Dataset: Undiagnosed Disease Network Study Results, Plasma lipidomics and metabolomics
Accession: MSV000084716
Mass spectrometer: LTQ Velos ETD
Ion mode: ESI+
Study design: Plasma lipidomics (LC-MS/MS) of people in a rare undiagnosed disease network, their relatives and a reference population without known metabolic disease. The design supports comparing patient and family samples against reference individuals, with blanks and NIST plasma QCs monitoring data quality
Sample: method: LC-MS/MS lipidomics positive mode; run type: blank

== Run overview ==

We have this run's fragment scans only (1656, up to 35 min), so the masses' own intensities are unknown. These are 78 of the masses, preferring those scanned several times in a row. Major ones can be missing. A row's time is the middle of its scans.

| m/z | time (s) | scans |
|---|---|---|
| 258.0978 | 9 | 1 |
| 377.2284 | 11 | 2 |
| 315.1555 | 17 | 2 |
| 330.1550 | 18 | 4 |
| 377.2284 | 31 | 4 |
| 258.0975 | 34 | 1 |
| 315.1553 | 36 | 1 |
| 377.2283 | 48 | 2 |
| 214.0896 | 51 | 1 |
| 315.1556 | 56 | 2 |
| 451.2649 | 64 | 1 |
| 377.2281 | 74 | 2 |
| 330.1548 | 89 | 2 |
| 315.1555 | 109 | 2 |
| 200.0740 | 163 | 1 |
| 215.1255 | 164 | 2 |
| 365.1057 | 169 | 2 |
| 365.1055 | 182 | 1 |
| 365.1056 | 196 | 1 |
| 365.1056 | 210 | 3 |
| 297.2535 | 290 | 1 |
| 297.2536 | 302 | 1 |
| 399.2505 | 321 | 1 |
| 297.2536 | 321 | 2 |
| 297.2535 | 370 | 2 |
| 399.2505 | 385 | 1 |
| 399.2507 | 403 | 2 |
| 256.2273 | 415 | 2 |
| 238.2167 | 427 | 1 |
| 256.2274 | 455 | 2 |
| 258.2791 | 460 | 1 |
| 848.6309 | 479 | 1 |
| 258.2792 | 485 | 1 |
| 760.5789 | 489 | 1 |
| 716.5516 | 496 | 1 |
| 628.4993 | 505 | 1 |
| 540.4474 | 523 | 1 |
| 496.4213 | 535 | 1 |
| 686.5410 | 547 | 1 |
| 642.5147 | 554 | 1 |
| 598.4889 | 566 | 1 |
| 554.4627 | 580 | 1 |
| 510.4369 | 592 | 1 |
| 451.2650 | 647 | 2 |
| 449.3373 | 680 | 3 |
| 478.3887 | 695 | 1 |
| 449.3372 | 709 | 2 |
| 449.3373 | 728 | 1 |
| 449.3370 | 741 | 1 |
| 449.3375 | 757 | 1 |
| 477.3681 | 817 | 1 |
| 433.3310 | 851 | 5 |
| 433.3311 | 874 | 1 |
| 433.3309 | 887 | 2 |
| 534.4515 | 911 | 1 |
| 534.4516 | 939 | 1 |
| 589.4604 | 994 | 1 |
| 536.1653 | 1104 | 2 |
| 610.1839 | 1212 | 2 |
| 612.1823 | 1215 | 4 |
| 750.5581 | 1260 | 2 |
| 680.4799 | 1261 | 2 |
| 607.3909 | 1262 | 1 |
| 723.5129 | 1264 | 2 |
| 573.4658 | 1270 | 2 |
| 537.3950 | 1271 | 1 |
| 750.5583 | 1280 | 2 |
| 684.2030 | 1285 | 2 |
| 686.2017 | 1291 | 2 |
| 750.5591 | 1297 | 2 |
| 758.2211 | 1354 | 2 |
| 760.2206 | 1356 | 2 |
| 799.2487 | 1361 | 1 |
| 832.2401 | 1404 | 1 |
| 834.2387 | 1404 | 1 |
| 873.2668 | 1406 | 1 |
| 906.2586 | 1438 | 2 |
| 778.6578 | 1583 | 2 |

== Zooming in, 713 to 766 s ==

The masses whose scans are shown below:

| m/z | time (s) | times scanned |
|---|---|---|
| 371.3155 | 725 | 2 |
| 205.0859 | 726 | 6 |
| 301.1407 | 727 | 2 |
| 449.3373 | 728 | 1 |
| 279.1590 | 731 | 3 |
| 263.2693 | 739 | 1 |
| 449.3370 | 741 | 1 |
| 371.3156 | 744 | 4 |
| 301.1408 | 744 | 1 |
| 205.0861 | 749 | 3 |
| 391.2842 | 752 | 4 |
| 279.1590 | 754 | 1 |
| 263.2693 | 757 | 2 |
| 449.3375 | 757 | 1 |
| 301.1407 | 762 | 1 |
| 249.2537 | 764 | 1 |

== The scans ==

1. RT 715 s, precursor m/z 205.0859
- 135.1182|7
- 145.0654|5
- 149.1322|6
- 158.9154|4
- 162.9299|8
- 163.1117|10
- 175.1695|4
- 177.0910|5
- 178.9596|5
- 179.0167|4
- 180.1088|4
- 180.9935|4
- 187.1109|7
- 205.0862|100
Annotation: Ion formula probably C12H13O3+. This scan alone may not settle the call.

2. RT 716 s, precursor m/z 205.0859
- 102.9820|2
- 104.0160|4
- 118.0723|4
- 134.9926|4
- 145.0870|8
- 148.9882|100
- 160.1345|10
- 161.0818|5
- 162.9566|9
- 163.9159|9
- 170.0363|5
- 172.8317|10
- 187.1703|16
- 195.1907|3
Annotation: Ion formula probably C12H13O3+. This scan alone may not settle the call. Much of the strong signal is not assigned to this ion.

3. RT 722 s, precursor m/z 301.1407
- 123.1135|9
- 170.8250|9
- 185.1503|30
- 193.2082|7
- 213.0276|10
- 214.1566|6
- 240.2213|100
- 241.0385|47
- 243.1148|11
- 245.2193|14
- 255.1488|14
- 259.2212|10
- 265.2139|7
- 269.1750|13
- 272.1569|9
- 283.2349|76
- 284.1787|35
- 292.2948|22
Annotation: Ion formula probably C16H22NaO4+. This scan alone may not settle the call. Much of the strong signal is not assigned to this ion.

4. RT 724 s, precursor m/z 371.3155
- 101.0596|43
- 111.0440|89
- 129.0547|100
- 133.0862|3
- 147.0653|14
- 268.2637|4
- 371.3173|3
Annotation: Tentatively Di(2-ethylhexyl) adipate, CCCCC(CC)COC(=O)CCCCC(=O)OCC(CC)CCCC (C22H42O4, [M+H]+). Class: Fatty Acyls.
Peak formulas, by exact mass: 101.0596: C5H9O2+ | 111.0440: C6H7O2+ | 129.0547: C6H9O3+ | 147.0653: C6H11O4+ | 371.3173: C22H43O4+ (precursor)
Structure candidates for C22H42O4 [M+H]+, most likely first: Di(2-ethylhexyl) adipate, CCCCC(CC)COC(=O)CCCCC(=O)OCC(CC)CCCC, p=0.67 | Dioctyl adipate, CCCCCCCCOC(=O)CCCCC(=O)OCCCCCCCC, p=0.11 | something else, p=0.22

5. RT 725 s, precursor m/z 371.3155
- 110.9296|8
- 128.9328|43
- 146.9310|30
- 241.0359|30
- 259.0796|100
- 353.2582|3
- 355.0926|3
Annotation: Ion formula C22H43O4+; adduct and structure open. This scan alone may not settle the call. Much of the strong signal is not assigned to this ion.

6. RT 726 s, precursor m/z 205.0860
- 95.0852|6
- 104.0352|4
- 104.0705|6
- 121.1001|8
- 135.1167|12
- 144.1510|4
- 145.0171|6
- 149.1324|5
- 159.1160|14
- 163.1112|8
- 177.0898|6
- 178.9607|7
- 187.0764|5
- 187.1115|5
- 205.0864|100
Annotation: Ion formula probably C12H13O3+. This scan alone may not settle the call.

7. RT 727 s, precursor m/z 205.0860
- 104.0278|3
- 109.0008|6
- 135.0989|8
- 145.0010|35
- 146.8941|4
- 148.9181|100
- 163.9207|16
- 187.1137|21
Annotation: Ion formula probably C12H13O3+. This scan alone may not settle the call. Much of the strong signal is not assigned to this ion.

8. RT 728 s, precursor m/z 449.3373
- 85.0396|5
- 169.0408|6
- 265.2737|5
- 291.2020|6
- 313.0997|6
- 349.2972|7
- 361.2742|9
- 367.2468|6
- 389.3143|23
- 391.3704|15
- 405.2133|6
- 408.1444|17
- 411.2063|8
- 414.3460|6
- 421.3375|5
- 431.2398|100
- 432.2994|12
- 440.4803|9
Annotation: Ion formula probably C26H45N2O4+. This scan alone may not settle the call. Much of the strong signal is not assigned to this ion.

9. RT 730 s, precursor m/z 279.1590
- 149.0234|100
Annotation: Ion C16H23O4+, likely [M+H]+ of C16H22O4; structure open. Class: Benzene and substituted derivatives. This scan alone may not settle the call.
Peak formulas, by exact mass: 149.0234: C8H5O3+
Structure candidates for C16H22O4 [M+H]+, most likely first: Dibutyl phthalate, CCCCOC(=O)c1ccccc1C(=O)OCCCC, p=0.25 | Diisobutyl phthalate, CC(C)COC(=O)c1ccccc1C(=O)OCC(C)C, p=0.06 | Octyl hydrogen phthalate, CCCCCCCCOC(=O)c1ccccc1C(=O)O, p=0.05 | something else, p=0.64

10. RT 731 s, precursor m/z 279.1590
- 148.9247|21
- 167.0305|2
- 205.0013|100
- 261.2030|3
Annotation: Ion formula C16H23O4+; adduct and structure open. This scan alone may not settle the call. Much of the strong signal is not assigned to this ion.

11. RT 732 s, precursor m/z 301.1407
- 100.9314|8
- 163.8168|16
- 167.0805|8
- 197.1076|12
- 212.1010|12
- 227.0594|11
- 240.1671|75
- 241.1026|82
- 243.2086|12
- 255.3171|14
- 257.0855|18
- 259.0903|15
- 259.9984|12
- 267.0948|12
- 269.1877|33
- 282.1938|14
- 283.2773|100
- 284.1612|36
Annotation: Ion formula probably C16H22NaO4+. This scan alone may not settle the call. Much of the strong signal is not assigned to this ion.

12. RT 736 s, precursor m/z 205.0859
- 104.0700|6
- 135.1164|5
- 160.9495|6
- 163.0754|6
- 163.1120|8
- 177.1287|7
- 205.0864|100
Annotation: Ion formula probably C12H13O3+. This scan alone may not settle the call.

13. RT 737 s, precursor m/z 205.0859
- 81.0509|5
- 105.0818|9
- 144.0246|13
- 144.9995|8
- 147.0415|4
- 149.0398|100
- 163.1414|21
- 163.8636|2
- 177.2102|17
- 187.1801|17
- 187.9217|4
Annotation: Ion formula probably C12H13O3+. This scan alone may not settle the call.

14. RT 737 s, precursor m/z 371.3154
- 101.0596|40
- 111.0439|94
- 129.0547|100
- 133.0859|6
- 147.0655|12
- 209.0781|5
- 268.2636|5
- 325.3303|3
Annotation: Tentatively Di(2-ethylhexyl) adipate, CCCCC(CC)COC(=O)CCCCC(=O)OCC(CC)CCCC (C22H42O4, [M+H]+). Class: Fatty Acyls.
Peak formulas, by exact mass: 101.0596: C5H9O2+ | 111.0439: C6H7O2+ | 129.0547: C6H9O3+ | 147.0655: C6H11O4+
Structure candidates for C22H42O4 [M+H]+, most likely first: Di(2-ethylhexyl) adipate, CCCCC(CC)COC(=O)CCCCC(=O)OCC(CC)CCCC, p=0.67 | Dioctyl adipate, CCCCCCCCOC(=O)CCCCC(=O)OCCCCCCCC, p=0.11 | something else, p=0.22

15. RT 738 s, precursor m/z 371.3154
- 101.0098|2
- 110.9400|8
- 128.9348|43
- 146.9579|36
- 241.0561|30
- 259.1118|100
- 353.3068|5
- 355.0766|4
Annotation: Ion formula C22H43O4+; adduct and structure open. This scan alone may not settle the call. Much of the strong signal is not assigned to this ion.

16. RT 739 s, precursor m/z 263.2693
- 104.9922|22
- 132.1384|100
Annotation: Ion formula probably C14H35N2O2+.
Peak formulas, by exact mass: 132.1384: C7H18NO+

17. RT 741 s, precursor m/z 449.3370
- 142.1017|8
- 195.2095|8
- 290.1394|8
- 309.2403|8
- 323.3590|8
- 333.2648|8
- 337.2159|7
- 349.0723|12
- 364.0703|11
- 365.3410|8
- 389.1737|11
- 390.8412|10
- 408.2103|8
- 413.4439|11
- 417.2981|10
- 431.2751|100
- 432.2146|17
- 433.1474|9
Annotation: Ion formula probably C26H45N2O4+. This scan alone may not settle the call. Much of the strong signal is not assigned to this ion.

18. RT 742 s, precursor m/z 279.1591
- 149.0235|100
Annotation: Ion C16H23O4+, likely [M+H]+ of C16H22O4; structure open. This scan alone may not settle the call.
Peak formulas, by exact mass: 149.0235: C8H5O3+

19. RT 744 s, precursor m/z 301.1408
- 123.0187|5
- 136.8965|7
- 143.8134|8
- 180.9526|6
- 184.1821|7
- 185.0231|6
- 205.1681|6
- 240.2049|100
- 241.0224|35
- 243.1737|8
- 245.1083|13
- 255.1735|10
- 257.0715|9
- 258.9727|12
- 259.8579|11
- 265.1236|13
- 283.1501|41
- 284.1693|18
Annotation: Ion formula probably C16H22NaO4+. This scan alone may not settle the call. Much of the strong signal is not assigned to this ion.

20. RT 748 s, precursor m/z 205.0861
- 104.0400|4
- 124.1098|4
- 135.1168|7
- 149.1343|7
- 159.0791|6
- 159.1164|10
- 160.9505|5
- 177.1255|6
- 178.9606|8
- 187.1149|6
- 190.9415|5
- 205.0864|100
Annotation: Ion formula probably C12H13O3+. This scan alone may not settle the call.

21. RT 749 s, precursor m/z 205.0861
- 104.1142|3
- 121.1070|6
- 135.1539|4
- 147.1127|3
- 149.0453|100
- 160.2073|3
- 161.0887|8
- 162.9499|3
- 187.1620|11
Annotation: Ion formula probably C12H13O3+. This scan alone may not settle the call. Much of the strong signal is not assigned to this ion.

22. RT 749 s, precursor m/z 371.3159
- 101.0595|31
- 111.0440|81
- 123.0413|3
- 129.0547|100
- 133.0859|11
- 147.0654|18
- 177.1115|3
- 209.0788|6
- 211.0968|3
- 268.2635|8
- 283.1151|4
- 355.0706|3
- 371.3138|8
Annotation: Tentatively Di(2-ethylhexyl) adipate, CCCCC(CC)COC(=O)CCCCC(=O)OCC(CC)CCCC (C22H42O4, [M+H]+). Class: Fatty Acyls.
Peak formulas, by exact mass: 101.0595: C5H9O2+ | 111.0440: C6H7O2+ | 129.0547: C6H9O3+ | 147.0654: C6H11O4+ | 371.3138: C22H43O4+ (precursor)
Structure candidates for C22H42O4 [M+H]+, most likely first: Di(2-ethylhexyl) adipate, CCCCC(CC)COC(=O)CCCCC(=O)OCC(CC)CCCC, p=0.67 | Dioctyl adipate, CCCCCCCCOC(=O)CCCCC(=O)OCCCCCCCC, p=0.11 | something else, p=0.22

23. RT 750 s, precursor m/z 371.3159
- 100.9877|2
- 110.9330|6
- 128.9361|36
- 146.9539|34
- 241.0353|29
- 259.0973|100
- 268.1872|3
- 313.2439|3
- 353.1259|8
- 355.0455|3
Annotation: Ion formula C22H43O4+; adduct and structure open. This scan alone may not settle the call. Much of the strong signal is not assigned to this ion.

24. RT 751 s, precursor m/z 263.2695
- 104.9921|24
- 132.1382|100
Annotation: Ion formula probably C14H35N2O2+. This scan alone may not settle the call.
Peak formulas, by exact mass: 132.1382: C7H18NO+

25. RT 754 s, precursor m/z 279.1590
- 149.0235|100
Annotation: Ion C16H23O4+, likely [M+H]+ of C16H22O4; structure open. Class: Benzene and substituted derivatives. This scan alone may not settle the call.
Peak formulas, by exact mass: 149.0235: C8H5O3+
Structure candidates for C16H22O4 [M+H]+, most likely first: Diisobutyl phthalate, CC(C)COC(=O)c1ccccc1C(=O)OCC(C)C, p=0.25 | Dibutyl phthalate, CCCCOC(=O)c1ccccc1C(=O)OCCCC, p=0.06 | MEHP, CCCCC(CC)COC(=O)c1ccccc1C(=O)O, p=0.04 | Octyl hydrogen phthalate, CCCCCCCCOC(=O)c1ccccc1C(=O)O, p=0.04 | 2-Methyl butyl propyl phthalate, CCCOC(=O)c1ccccc1C(=O)OCC(C)CC, p=0.03 | something else, p=0.58

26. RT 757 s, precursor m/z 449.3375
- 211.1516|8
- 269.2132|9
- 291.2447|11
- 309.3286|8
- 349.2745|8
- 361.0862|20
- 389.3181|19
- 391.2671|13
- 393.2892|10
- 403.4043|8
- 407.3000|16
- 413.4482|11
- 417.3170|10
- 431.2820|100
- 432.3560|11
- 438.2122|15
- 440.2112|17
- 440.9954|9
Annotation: Ion formula probably C26H45N2O4+. This scan alone may not settle the call. Much of the strong signal is not assigned to this ion.

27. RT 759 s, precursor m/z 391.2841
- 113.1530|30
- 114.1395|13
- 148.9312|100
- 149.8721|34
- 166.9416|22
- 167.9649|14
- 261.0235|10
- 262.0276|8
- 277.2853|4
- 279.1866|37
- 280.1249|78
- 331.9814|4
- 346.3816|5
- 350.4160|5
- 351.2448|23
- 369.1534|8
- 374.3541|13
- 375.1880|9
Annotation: Ion formula probably C24H39O4+. This scan alone may not settle the call. Much of the strong signal is not assigned to this ion.

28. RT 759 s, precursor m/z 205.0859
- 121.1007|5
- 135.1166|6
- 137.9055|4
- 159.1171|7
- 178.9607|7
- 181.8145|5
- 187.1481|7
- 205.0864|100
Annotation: Ion formula probably C12H13O3+. This scan alone may not settle the call.

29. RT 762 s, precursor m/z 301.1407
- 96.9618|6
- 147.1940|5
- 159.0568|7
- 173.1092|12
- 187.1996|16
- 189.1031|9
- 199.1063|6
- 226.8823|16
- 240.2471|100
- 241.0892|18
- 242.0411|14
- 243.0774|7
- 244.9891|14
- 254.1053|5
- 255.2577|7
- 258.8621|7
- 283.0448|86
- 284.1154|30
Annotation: Ion formula C16H22NaO4+; adduct and structure open. This ion alone may not settle the call. Much of the strong signal is not assigned to this ion.

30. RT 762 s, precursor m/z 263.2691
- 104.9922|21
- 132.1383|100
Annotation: Ion formula probably C14H35N2O2+.
Peak formulas, by exact mass: 132.1383: C7H18NO+

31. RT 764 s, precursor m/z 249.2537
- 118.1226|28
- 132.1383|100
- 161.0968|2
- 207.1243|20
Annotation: Low-mass fragments fit 132.1383 C7H18NO+, 118.1226 C6H16NO+. No formula scored well. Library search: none.

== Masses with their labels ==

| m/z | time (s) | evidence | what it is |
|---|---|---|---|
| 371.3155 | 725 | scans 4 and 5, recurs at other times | tentatively Di(2-ethylhexyl) adipate, C22H42O4 [M+H]+, usually a lab contaminant (perhaps background, or a peak's tail) |
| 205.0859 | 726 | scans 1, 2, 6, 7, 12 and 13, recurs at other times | tentatively C12H13O3+ (perhaps background, or a peak's tail) |
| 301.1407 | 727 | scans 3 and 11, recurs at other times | tentatively C16H22NaO4+ (the spectrum may be mixed) (perhaps background, or a peak's tail) |
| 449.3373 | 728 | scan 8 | tentatively C26H45N2O4+ (the spectrum may be mixed) |
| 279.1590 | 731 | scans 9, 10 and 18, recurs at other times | probably C16H22O4 [M+H]+ (perhaps background, or a peak's tail) |
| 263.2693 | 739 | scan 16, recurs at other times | tentatively C14H35N2O2+ (perhaps background, or a peak's tail) |
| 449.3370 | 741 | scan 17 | tentatively C26H45N2O4+ (the spectrum may be mixed) |
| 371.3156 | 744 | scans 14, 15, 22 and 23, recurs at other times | tentatively Di(2-ethylhexyl) adipate, C22H42O4 [M+H]+, usually a lab contaminant (perhaps background, or a peak's tail) |
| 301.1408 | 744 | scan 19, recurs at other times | tentatively C16H22NaO4+ (the spectrum may be mixed) (perhaps background, or a peak's tail) |
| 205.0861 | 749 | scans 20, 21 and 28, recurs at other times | tentatively C12H13O3+ (perhaps background, or a peak's tail) |
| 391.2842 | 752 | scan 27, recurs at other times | tentatively C24H39O4+ (the spectrum may be mixed) (perhaps background, or a peak's tail) |
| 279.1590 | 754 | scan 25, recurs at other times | probably C16H22O4 [M+H]+ (perhaps background, or a peak's tail) |
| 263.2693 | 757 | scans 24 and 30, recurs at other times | tentatively C14H35N2O2+ (perhaps background, or a peak's tail) |
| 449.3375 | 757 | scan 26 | tentatively C26H45N2O4+ (the spectrum may be mixed) |
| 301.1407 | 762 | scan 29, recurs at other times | probably C16H22NaO4+ (the spectrum may be mixed) (perhaps background, or a peak's tail) |
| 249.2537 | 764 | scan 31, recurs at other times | unlabelled (perhaps background, or a peak's tail) |